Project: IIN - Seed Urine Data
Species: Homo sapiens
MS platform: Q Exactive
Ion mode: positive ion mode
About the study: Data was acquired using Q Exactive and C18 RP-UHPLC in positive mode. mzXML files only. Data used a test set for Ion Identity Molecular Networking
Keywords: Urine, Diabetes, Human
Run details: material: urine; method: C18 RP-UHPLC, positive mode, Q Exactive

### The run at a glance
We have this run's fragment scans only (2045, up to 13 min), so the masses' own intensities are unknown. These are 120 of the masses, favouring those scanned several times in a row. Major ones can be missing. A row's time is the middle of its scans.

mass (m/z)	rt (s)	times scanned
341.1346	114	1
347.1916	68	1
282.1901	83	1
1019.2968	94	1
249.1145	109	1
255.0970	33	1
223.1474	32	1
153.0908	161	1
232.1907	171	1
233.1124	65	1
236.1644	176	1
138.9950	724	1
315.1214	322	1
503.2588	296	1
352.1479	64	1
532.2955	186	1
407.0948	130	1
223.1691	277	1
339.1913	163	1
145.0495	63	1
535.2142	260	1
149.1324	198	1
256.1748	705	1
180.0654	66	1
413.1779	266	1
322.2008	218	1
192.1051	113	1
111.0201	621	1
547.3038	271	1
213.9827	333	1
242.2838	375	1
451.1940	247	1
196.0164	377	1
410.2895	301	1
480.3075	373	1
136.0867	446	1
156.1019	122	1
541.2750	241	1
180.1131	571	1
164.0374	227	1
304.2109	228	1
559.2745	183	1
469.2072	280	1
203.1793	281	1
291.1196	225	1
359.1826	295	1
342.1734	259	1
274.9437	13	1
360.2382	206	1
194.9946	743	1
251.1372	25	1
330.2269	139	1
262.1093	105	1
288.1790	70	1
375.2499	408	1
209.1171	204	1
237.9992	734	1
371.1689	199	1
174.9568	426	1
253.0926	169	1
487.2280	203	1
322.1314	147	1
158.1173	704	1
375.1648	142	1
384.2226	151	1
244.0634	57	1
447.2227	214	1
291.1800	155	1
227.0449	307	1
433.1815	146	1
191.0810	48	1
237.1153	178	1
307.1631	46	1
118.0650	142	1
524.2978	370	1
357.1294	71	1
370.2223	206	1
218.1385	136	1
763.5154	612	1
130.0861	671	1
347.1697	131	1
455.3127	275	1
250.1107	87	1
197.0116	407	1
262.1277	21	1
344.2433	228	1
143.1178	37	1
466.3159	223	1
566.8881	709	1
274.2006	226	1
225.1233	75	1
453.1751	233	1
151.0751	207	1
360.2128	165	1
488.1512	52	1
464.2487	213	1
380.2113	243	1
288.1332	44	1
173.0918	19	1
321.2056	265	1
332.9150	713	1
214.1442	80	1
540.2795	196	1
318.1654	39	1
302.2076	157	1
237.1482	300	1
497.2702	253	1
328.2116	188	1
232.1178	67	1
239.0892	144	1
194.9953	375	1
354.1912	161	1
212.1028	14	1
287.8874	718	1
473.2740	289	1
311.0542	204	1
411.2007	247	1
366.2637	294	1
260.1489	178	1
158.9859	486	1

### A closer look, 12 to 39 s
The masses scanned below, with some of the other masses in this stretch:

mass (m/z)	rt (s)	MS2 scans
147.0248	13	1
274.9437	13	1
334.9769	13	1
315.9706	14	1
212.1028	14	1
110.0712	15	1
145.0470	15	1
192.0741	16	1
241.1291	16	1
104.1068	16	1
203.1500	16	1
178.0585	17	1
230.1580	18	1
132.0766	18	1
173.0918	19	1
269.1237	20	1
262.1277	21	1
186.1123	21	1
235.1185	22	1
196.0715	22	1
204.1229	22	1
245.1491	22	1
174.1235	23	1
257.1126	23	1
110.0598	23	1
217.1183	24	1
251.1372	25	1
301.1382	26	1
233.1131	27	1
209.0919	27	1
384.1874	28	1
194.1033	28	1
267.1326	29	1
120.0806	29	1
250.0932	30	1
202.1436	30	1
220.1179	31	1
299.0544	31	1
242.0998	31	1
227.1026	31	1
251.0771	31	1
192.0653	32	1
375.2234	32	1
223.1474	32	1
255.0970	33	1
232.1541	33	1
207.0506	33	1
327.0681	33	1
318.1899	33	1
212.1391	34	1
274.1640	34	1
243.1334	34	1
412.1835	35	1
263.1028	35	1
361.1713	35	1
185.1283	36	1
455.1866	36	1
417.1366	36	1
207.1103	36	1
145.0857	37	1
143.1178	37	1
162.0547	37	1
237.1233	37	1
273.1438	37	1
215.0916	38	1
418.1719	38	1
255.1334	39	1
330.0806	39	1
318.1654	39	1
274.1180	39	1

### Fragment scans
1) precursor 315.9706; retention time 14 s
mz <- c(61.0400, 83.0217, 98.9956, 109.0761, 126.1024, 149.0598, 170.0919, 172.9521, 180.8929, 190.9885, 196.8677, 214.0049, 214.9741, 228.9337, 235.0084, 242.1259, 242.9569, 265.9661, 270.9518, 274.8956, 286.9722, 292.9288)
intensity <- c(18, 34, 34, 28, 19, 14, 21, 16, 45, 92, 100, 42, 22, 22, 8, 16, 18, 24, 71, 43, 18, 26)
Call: Likely inorganic or metal-containing ion. A better scan would help confirm this. Estimated probability 0.73.

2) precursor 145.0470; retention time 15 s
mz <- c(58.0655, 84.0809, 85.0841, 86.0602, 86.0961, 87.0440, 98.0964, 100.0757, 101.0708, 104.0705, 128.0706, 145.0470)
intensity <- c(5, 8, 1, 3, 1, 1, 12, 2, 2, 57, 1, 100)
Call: Not annotated.

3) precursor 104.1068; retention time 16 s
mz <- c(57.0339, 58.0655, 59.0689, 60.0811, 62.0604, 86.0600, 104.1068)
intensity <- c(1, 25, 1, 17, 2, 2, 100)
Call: Ion formula C5H14NO+; adduct and structure open. Estimated probability 1.00. Class: Organonitrogen compounds.
Peaks:
  57.0339: C3H5O+
  58.0655: C3H8N+ (loss of C2H6O)
  60.0811: C3H10N+ (loss of C2H4O)
  62.0604: C2H8NO+ (loss of C3H6)
  104.1068: precursor

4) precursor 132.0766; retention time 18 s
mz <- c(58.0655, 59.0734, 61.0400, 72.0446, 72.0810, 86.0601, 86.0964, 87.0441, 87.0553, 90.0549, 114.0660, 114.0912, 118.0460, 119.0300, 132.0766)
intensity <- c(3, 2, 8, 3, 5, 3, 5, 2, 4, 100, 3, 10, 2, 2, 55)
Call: Ion formula C4H10N3O2+; adduct and structure open. Estimated probability 1.00. Class: Carboxylic acids and derivatives.
Peaks:
  87.0553: C3H7N2O+ (loss of CH3NO)
  90.0549: C3H8NO2+ (loss of CH2N2)
  132.0766: precursor

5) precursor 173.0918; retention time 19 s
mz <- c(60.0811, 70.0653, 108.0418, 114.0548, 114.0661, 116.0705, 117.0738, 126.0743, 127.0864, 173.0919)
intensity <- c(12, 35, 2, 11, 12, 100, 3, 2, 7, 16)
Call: [M+H]+ of C7H12N2O3: Glycyl-L-proline, NCC(=O)N1CCCC1C(=O)O, or an isomer much like it. Estimated probability 0.91. Class: Carboxylic acids and derivatives.
Peaks:
  60.0811: C3H10N+
  70.0653: C4H8N+
  114.0548: C5H8NO2+ (loss of C2H5NO)
  116.0705: C5H10NO2+ (loss of C2H3NO)
  127.0864: C6H11N2O+ (loss of CH2O2)
  173.0919: precursor

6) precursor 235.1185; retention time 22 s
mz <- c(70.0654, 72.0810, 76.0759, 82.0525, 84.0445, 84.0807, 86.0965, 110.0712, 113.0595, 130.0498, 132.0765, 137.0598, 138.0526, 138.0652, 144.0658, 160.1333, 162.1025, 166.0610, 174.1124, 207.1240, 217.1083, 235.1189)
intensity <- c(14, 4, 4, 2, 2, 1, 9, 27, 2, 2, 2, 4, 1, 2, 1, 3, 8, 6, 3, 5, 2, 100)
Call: [M+H]+ of C11H14N4O2. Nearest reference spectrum Cyclo(his-pro), O=C1NC(Cc2cnc[nH]2)C(=O)N2CCCC12; the fit is partial, so an isomer is as likely. Compound class: Organic acids and derivatives > Carboxylic acids and derivatives.
Peaks:
  70.0654: C4H8N+
  110.0712: C5H8N3+
  138.0652: C6H8N3O+ (loss of C5H7NO)
  162.1025: C9H12N3+ (loss of C2H3NO2)
  166.0610: C7H8N3O2+ (loss of C4H7N)
  207.1240: C10H15N4O+ (loss of CO)
  217.1083: C11H13N4O+ (loss of H2O)
  235.1189: precursor

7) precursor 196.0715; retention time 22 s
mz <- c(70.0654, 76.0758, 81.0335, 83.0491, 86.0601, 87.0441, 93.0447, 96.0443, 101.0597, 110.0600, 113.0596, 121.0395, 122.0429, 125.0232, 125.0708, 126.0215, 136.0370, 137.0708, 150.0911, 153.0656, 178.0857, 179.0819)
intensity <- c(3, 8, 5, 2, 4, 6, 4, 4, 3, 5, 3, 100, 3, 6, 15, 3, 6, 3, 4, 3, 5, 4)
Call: C8H10N3O3+; most likely C8H9N3O3 as [M+H]+. No structure assigned. Estimated probability 0.90.
Peaks:
  81.0335: C5H5O+
  87.0441: C4H7O2+
  96.0443: C5H6NO+
  110.0600: C6H8NO+ (loss of C2H2N2O2)
  121.0395: C6H5N2O+ (loss of C2H5NO2)
  125.0232: C6H5O3+ (loss of C2H5N3)
  125.0708: C6H9N2O+ (loss of C2HNO2)
Ranked candidates for C8H9N3O3 [M+H]+:
  0.19 O=C(O)CNC(=O)C=Cc1cnc[nH]1 (in silico)
  0.81 not listed

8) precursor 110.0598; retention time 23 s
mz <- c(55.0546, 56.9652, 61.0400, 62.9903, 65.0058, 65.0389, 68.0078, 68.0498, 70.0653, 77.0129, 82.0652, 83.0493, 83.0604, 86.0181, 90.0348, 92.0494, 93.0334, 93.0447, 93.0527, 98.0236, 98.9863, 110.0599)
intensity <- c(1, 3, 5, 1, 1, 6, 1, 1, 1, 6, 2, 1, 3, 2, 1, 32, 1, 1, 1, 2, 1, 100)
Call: C6H8NO+; most likely C6H7NO as [M+H]+. No structure assigned. Estimated probability 0.94.
Peaks:
  65.0389: C5H5+ (loss of CH3NO)
  82.0652: C5H8N+ (loss of CO)
  92.0494: C6H6N+ (loss of H2O)
  110.0599: precursor

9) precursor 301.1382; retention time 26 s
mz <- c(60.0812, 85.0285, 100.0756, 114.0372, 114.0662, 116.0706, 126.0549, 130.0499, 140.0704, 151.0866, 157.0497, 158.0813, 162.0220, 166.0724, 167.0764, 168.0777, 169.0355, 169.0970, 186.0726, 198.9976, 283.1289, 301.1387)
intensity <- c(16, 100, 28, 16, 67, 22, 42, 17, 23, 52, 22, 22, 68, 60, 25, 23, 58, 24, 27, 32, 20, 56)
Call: Losses from the precursor: H2O to 283.1289, C5H8O4 to 169.0970. Small ions: 169.0970 C8H13N2O2+, 166.0724 C6H8N5O+, 158.0813 C7H12NO3+, 157.0497 C7H9O4+, 151.0866 C8H11N2O+, 140.0704 C7H10NO2+, 130.0499 C5H8NO3+, 126.0549 C6H8NO2+, 116.0706 C5H10NO2+, 114.0662 C4H8N3O+, 100.0756 C5H10NO+, 85.0285 C4H5O2+, 60.0812 C3H10N+. Commonly read as 85.0285 (the acylcarnitine marker), though other structures fit.

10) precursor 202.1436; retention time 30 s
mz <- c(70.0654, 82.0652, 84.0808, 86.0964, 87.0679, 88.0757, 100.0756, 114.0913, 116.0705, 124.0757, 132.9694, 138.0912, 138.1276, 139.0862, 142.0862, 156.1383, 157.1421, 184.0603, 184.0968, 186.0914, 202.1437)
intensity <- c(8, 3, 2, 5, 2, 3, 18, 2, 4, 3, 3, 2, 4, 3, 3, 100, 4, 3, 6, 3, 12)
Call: C10H20NO3+; most likely C10H19NO3 as [M+H]+. No structure assigned. Estimated probability 0.95. Class: Carboxylic acids and derivatives.
Peaks:
  70.0654: C4H8N+
  86.0964: C5H12N+
  100.0756: C5H10NO+
  138.1276: C9H16N+ (loss of CH2O2 + H2O)
  156.1383: C9H18NO+ (loss of CH2O2)
  202.1437: precursor
Ranked candidates for C10H19NO3 [M+H]+:
  0.08 CC(=O)C(C)NC(CC(C)C)C(=O)O (in silico)
  0.07 CCC(C)C(NC(C)C(C)=O)C(=O)O (in silico)
  0.85 not listed

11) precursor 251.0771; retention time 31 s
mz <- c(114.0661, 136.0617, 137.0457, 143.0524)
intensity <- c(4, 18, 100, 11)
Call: C10H11N4O4+; most likely C10H10N4O4 as [M+H]+. No structure assigned. Estimated probability 0.92.
Peaks:
  137.0457: C5H5N4O+
Ranked candidates:
  0.10 O=c1[nH]cnc2c1ncn2C1OC(CO)=CC1O as [M+H]+
  0.05 O=c1[nH]cnc2c1ncn2C1C=C(O)C(CO)O1 as [M+H]+ (in silico)
  0.03 Inosine, O=c1nc[nH]c2c1ncn2C1OC(CO)C(O)C1O as [M+H-H2O]+
  0.82 not listed

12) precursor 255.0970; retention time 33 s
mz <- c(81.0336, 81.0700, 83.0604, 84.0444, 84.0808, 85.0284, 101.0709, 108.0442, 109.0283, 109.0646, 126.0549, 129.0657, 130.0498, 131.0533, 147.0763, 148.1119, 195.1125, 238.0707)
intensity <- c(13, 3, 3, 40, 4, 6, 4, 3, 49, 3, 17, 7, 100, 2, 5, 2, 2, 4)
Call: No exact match. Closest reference: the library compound, CC=CC=CC(=O)NC(CCC(N)=O)C(=O)O ([M+H]+ 241.1183), shifted by +13.9793 (+O -H2). (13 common, 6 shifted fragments) Formula C11H14N2O5, [M+H]+. Probably CH2 oxidized to a carbonyl; the site is not known. The scaffold is a hypothesis.
Peaks:
  81.0336: C5H5O+
  81.0700: C6H9+
  83.0604: C4H7N2+
  84.0444: C4H6NO+
  85.0284: C4H5O2+
  101.0709: C4H9N2O+
  109.0283: C6H5O2+
  109.0646: C7H9O+
  126.0549: C6H8NO2+
  129.0657: C5H9N2O2+
  130.0498: C5H8NO3+
  147.0763: C5H11N2O3+
  238.0707: C11H12NO5+ (loss of NH3)

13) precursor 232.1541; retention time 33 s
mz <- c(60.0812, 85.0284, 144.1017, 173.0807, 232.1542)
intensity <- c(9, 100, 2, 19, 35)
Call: C11H22NO4, seen as [M]+: CAR 4:0. Compound class: acylcarnitine.
Peaks:
  60.0812: C3H10N+
  85.0284: C4H5O2+
  144.1017: C7H14NO2+ (loss of C4H8O2)
  173.0807: C8H13O4+ (loss of C3H9N)
  232.1542: precursor

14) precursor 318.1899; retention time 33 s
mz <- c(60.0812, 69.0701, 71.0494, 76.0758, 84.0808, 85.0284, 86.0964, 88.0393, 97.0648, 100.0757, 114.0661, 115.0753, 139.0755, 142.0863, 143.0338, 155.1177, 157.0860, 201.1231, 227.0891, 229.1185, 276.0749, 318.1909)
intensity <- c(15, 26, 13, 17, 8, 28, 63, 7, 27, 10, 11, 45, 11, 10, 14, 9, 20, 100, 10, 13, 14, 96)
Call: C15H28NO6+; most likely C15H27NO6 as [M+H]+. No structure assigned. Estimated probability 0.85.
Peaks:
  60.0812: C3H10N+
  69.0701: C5H9+
  71.0494: C4H7O+
  76.0758: C3H10NO+
  84.0808: C5H10N+
  85.0284: C4H5O2+
  86.0964: C5H12N+
  88.0393: C3H6NO2+
  97.0648: C6H9O+
  100.0757: C5H10NO+
  115.0753: C6H11O2+
  139.0755: C8H11O2+
  142.0863: C7H12NO2+
  143.0338: C6H7O4+
  157.0860: C8H13O3+
  318.1909: precursor

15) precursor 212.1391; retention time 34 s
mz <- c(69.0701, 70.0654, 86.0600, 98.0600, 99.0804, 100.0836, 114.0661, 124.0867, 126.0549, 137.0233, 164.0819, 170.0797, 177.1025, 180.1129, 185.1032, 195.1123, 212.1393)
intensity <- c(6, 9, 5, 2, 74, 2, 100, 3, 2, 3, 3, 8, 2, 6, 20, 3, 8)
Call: Ion formula C10H18N3O2+; adduct and structure open. Estimated probability 0.99.
Peaks:
  69.0701: C5H9+
  70.0654: C4H8N+
  86.0600: C4H8NO+
  99.0804: C6H11O+
  114.0661: C4H8N3O+ (loss of C6H10O)
  180.1129: C9H14N3O+ (loss of CH4O)
  212.1393: precursor

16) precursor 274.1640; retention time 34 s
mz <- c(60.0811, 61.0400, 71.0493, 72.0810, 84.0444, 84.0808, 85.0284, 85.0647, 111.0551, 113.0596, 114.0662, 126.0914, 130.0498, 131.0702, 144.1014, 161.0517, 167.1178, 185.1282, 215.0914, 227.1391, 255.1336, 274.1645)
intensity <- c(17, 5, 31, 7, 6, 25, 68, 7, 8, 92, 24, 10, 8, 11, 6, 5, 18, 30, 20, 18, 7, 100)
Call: [M+H]+ of CAR 6:1;O, C13H23NO5 (rule-based lipid annotation).
Peaks:
  60.0811: C3H10N+
  71.0493: C4H7O+
  72.0810: C4H10N+
  84.0444: C4H6NO+
  84.0808: C5H10N+
  85.0284: C4H5O2+
  85.0647: C5H9O+
  113.0596: C6H9O2+
  126.0914: C7H12NO+
  130.0498: C5H8NO3+
  131.0702: C6H11O3+
  144.1014: C7H14NO2+
  215.0914: C10H15O5+ (loss of C3H9N)
  274.1645: precursor

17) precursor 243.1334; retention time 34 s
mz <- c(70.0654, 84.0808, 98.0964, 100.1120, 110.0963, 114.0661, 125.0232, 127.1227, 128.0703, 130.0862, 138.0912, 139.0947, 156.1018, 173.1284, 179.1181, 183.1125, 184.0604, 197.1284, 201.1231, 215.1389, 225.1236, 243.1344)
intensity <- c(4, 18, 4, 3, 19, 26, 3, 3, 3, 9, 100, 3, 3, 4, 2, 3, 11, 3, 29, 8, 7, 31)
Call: C11H19N2O4+; most likely C11H18N2O4 as [M+H]+. No structure assigned. Estimated probability 0.78. Class: Carboxylic acids and derivatives.
Peaks:
  84.0808: C5H10N+
  110.0963: C7H12N+
  130.0862: C6H12NO2+
  138.0912: C8H12NO+
  173.1284: C8H17N2O2+ (loss of C3H2O2)
  184.0604: C8H10NO4+ (loss of C3H9N)
  201.1231: C9H17N2O3+ (loss of C2H2O)
  215.1389: C10H19N2O3+ (loss of CO)
  225.1236: C11H17N2O3+ (loss of H2O)
  243.1344: precursor
Ranked candidates for C11H18N2O4 [M+H]+:
  0.43 Naepl, CC(=O)NC(CCCCNC=CC=O)C(=O)O
  0.57 not listed

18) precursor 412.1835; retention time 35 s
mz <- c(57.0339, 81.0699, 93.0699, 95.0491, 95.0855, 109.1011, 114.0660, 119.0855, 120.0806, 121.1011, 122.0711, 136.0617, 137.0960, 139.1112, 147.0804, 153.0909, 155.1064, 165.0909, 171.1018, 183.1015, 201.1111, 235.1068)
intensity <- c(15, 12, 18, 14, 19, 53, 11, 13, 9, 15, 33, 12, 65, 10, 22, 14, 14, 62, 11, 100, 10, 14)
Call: Small ions: 171.1018 C9H15O3+, 155.1064 C9H15O2+, 137.0960 C9H13O+, 136.0617 C5H6N5+, 122.0711 C6H8N3+, 121.1011 C9H13+, 120.0806 C8H10N+, 119.0855 C9H11+, 114.0660 C4H8N3O+, 109.1011 C8H13+, 95.0855 C7H11+, 95.0491 C6H7O+, 93.0699 C7H9+, 81.0699 C6H9+, 57.0339 C3H5O+.

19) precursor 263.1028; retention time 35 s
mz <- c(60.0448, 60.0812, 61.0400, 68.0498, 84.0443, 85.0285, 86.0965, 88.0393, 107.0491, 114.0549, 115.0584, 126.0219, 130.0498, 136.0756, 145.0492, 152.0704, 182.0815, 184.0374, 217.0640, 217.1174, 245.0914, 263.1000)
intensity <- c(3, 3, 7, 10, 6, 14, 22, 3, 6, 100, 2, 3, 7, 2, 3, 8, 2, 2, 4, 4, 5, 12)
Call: Ion formula C13H15N2O4+; adduct and structure open. Estimated probability 0.98.
Peaks:
  68.0498: C4H6N+
  84.0443: C4H6NO+
  85.0285: C4H5O2+
  107.0491: C7H7O+
  114.0549: C5H8NO2+
  130.0498: C5H8NO3+
  152.0704: C8H10NO2+
  245.0914: C13H13N2O3+ (loss of H2O)
  263.1000: precursor

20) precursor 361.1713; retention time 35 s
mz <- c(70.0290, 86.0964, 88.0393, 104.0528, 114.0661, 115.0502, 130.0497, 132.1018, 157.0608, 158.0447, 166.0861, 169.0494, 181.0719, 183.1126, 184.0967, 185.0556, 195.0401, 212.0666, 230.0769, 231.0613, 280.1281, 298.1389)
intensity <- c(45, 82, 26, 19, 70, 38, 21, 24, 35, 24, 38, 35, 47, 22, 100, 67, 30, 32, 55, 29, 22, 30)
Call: C14H25N4O7+; most likely C14H24N4O7 as [M+H]+. No structure assigned. Estimated probability 0.99.
Peaks:
  70.0290: C3H4NO+
  86.0964: C5H12N+
  88.0393: C3H6NO2+
  114.0661: C4H8N3O+
  115.0502: C4H7N2O2+
  130.0497: C5H8NO3+
  132.1018: C6H14NO2+
  157.0608: C6H9N2O3+
  158.0447: C6H8NO4+
  166.0861: C9H12NO2+
  169.0494: C8H9O4+
  181.0719: C7H9N4O2+
  183.1126: C9H15N2O2+
  184.0967: C9H14NO3+
  185.0556: C7H9N2O4+
  195.0401: C8H7N2O4+
  212.0666: C8H10N3O4+
  230.0769: C8H12N3O5+
  231.0613: C8H11N2O6+
  280.1281: C13H18N3O4+
  298.1389: C13H20N3O5+ (loss of CH5NO2)

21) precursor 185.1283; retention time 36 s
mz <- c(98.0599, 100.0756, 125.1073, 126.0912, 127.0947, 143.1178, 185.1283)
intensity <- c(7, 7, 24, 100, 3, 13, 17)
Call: Ion formula C9H17N2O2+; adduct and structure open. Estimated probability 1.00. Class: Pyrrolidines.
Peaks:
  98.0599: C5H8NO+ (loss of C4H9NO)
  100.0756: C5H10NO+ (loss of C4H7NO)
  125.1073: C7H13N2+ (loss of C2H4O2)
  126.0912: C7H12NO+ (loss of C2H5NO)
  143.1178: C7H15N2O+ (loss of C2H2O)
  185.1283: precursor

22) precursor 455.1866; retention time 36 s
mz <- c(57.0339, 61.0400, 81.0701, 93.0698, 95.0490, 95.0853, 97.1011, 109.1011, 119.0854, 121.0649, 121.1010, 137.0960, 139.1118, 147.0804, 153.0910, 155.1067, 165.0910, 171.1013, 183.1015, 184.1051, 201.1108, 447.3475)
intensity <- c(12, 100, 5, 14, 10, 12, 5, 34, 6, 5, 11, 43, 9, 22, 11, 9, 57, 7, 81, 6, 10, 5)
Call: Formula candidates: C17H31N2O12+ 0.79. The first would be C17H30N2O12 as [M+H]+. Assuming C17H31N2O12+: peaks explained: 183.1015 C10H15O3+, 171.1013 C9H15O3+, 165.0910 C10H13O2+, 155.1067 C9H15O2+, 153.0910 C9H13O2+, 147.0804 C10H11O+, 139.1118 C9H15O+, 137.0960 C9H13O+, 121.1010 C9H13+, 121.0649 C8H9O+, 119.0854 C9H11+, 109.1011 C8H13+, 97.1011 C7H13+, 95.0853 C7H11+, 95.0490 C6H7O+, 93.0698 C7H9+, 81.0701 C6H9+, 57.0339 C3H5O+.

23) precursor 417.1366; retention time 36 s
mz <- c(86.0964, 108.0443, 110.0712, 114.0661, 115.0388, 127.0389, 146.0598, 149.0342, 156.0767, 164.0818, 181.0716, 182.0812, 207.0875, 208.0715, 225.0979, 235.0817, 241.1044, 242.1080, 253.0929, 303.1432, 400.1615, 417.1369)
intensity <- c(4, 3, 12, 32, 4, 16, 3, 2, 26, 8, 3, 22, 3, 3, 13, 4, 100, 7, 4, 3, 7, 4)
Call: Losses from the precursor: C6H8O6 to 241.1044. Small ions: 156.0767 C6H10N3O2+, 127.0389 C6H7O3+, 114.0661 C4H8N3O+, 110.0712 C5H8N3+. Formula candidates: C14H21N6O9+ 0.10.

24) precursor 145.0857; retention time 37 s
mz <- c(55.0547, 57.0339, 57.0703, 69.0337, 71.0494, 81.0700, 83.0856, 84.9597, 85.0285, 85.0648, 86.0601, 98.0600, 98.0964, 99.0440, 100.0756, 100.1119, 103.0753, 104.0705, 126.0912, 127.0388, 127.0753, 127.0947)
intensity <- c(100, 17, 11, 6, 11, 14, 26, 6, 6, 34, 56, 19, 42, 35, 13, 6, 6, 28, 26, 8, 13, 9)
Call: Ion formula C7H13O3+; adduct and structure open. Estimated probability 1.00.
Peaks:
  55.0547: C4H7+ (loss of C3H6O3)
  57.0339: C3H5O+ (loss of C4H8O2)
  57.0703: C4H9+ (loss of C3H4O3)
  69.0337: C4H5O+ (loss of C3H8O2)
  71.0494: C4H7O+ (loss of C3H6O2)
  81.0700: C6H9+ (loss of CH2O2 + H2O)
  83.0856: C6H11+ (loss of CH2O3)
  85.0285: C4H5O2+ (loss of C3H8O)
  85.0648: C5H9O+ (loss of C2H4O2)
  99.0440: C5H7O2+ (loss of C2H6O)
  103.0753: C5H11O2+ (loss of C2H2O)
  127.0753: C7H11O2+ (loss of H2O)

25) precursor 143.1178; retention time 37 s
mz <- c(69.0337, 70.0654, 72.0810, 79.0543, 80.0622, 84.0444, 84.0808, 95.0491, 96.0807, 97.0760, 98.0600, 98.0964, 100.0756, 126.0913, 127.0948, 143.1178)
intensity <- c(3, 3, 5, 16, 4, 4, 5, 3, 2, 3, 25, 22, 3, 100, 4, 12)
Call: Ion formula C7H15N2O+; adduct and structure open. Possibly formed in the source. Estimated probability 0.98.
Peaks:
  72.0810: C4H10N+ (loss of C3H5NO)
  79.0543: C6H7+
  84.0808: C5H10N+ (loss of C2H5NO)
  98.0600: C5H8NO+ (loss of C2H7N)
  98.0964: C6H12N+ (loss of CH3NO)
  126.0913: C7H12NO+ (loss of NH3)
  143.1178: precursor

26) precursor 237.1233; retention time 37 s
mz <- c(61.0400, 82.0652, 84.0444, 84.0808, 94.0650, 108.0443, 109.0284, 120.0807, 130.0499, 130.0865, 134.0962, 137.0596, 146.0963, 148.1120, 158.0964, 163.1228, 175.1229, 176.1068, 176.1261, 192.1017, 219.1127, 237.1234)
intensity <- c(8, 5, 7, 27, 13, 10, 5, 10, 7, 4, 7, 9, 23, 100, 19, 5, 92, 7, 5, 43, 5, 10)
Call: Ion formula C12H17N2O3+; adduct and structure open. Estimated probability 1.00.
Peaks:
  82.0652: C5H8N+
  84.0444: C4H6NO+
  84.0808: C5H10N+
  94.0650: C6H8N+
  108.0443: C6H6NO+
  109.0284: C6H5O2+
  120.0807: C8H10N+
  130.0499: C5H8NO3+
  130.0865: C6H12NO2+
  134.0962: C9H12N+
  137.0596: C8H9O2+
  146.0963: C10H12N+ (loss of C2H5NO3)
  148.1120: C10H14N+ (loss of C2H3NO3)
  158.0964: C11H12N+ (loss of CH5NO3)
  163.1228: C10H15N2+ (loss of C2H2O3)
  175.1229: C11H15N2+ (loss of CH2O3)
  176.1068: C11H14NO+ (loss of CH3NO2)
  192.1017: C11H14NO2+ (loss of CH3NO)
  219.1127: C12H15N2O2+ (loss of H2O)
  237.1234: precursor
Ranked candidates for C12H18N2O4 [M+H-H2O]+:
  0.25 pyrraline, NC(CCCCn1c(C=O)ccc1CO)C(=O)O
  0.75 not listed

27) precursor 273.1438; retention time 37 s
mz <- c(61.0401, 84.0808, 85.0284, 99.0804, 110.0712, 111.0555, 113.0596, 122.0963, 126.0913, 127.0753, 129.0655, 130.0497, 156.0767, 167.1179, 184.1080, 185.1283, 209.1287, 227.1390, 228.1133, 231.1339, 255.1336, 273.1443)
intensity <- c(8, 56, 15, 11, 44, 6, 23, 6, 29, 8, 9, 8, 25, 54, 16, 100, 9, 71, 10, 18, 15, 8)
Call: C12H21N2O5+; most likely C12H20N2O5 as [M+H]+. No structure assigned. Estimated probability 0.94. Class: Carboxylic acids and derivatives.
Peaks:
  84.0808: C5H10N+
  85.0284: C4H5O2+
  99.0804: C6H11O+
  111.0555: C5H7N2O+
  113.0596: C6H9O2+
  122.0963: C8H12N+
  126.0913: C7H12NO+
  127.0753: C7H11O2+
  129.0655: C5H9N2O2+
  130.0497: C5H8NO3+
  167.1179: C9H15N2O+
  185.1283: C9H17N2O2+ (loss of C3H4O3)
  209.1287: C11H17N2O2+ (loss of CH2O2 + H2O)
  227.1390: C11H19N2O3+ (loss of CH2O2)
  231.1339: C10H19N2O4+ (loss of C2H2O)
  255.1336: C12H19N2O4+ (loss of H2O)
  273.1443: precursor
Ranked candidates for C12H20N2O5 [M+H]+:
  0.10 2-acetamido-6-(4-hydroxy-2-oxopyrrolidin-1-yl)hexanoic acid, CC(=O)NC(CCCCN1CC(O)CC1=O)C(=O)O
  0.90 not listed

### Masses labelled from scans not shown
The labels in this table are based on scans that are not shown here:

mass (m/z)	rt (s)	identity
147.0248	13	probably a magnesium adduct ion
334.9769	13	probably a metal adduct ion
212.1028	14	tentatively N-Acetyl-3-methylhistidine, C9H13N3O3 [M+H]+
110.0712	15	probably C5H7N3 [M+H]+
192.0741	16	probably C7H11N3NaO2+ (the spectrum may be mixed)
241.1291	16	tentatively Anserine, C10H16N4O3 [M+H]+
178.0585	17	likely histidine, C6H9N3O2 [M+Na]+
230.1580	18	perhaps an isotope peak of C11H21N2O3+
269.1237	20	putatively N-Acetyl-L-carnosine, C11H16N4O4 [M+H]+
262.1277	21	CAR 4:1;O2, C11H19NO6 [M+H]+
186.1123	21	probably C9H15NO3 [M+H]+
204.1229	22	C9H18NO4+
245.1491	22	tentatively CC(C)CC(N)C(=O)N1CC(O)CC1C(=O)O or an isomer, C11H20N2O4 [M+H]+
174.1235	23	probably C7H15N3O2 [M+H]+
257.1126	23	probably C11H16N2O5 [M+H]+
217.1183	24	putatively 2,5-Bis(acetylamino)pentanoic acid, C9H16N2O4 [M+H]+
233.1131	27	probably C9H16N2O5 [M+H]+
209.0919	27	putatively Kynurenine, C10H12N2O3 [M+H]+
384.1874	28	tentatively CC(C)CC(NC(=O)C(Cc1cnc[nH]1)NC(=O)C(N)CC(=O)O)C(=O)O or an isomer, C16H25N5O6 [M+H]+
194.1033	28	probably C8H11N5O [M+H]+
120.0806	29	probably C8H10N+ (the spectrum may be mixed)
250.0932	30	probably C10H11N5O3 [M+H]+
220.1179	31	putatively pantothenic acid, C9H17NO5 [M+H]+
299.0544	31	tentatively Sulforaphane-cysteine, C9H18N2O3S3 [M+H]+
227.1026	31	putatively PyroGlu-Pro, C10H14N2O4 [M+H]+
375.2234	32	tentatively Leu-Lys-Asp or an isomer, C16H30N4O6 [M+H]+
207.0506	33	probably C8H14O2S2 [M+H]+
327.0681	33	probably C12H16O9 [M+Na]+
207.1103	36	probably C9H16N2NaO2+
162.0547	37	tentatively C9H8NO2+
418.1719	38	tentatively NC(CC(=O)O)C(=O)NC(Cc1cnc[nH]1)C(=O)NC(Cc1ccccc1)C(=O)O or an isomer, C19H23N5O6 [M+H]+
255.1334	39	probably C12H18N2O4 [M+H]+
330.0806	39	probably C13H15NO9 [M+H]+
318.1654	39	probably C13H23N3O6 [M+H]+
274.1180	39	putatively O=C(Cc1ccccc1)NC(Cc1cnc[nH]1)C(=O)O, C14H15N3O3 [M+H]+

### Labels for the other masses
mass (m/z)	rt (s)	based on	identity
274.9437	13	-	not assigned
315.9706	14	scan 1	probably an inorganic or metal-containing ion
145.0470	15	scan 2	not assigned
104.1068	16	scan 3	C5H14NO+
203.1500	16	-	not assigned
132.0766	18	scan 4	C4H10N3O2+
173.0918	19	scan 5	Glycyl-L-proline or an isomer, C7H12N2O3 [M+H]+
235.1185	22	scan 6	tentatively Cyclo(his-pro) or an isomer, C11H14N4O2 [M+H]+
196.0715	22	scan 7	probably C8H9N3O3 [M+H]+
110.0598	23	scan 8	probably C6H7NO [M+H]+
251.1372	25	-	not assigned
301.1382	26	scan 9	not assigned
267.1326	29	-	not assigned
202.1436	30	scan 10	probably C10H19NO3 [M+H]+
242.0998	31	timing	probably [M+Na]+ of the molecule that gives 220.1179 (putatively pantothenic acid)
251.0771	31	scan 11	probably C10H10N4O4 [M+H]+
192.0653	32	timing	probably [M+H-NH3]+ of the molecule that gives 209.0919 (putatively Kynurenine)
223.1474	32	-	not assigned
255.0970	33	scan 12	probably C11H14N2O5 [M+H]+
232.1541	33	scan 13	putatively CAR 4:0, C11H22NO4 [M]+
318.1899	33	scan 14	probably C15H27NO6 [M+H]+
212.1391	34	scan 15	C10H18N3O2+
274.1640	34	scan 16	CAR 6:1;O, C13H23NO5 [M+H]+
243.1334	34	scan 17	probably C11H18N2O4 [M+H]+
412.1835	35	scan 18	not assigned
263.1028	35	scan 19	C13H15N2O4+
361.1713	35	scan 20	probably C14H24N4O7 [M+H]+
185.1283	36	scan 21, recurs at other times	C9H17N2O2+ (perhaps background, or a peak's tail)
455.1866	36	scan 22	not assigned
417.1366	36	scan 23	not assigned
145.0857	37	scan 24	C7H13O3+
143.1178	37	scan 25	C7H15N2O+
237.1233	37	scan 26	C12H17N2O3+
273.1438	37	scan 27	probably C12H20N2O5 [M+H]+
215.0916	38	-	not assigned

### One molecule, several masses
- At 27 s, 2 masses probably come from one molecule, putatively Kynurenine (C10H12N2O3): 209.0919 [M+H]+ and 192.0653 [M+H-NH3]+.
- At 31 s, 2 masses probably come from one molecule, putatively pantothenic acid (C9H17NO5): 220.1179 [M+H]+ and 242.0998 [M+Na]+.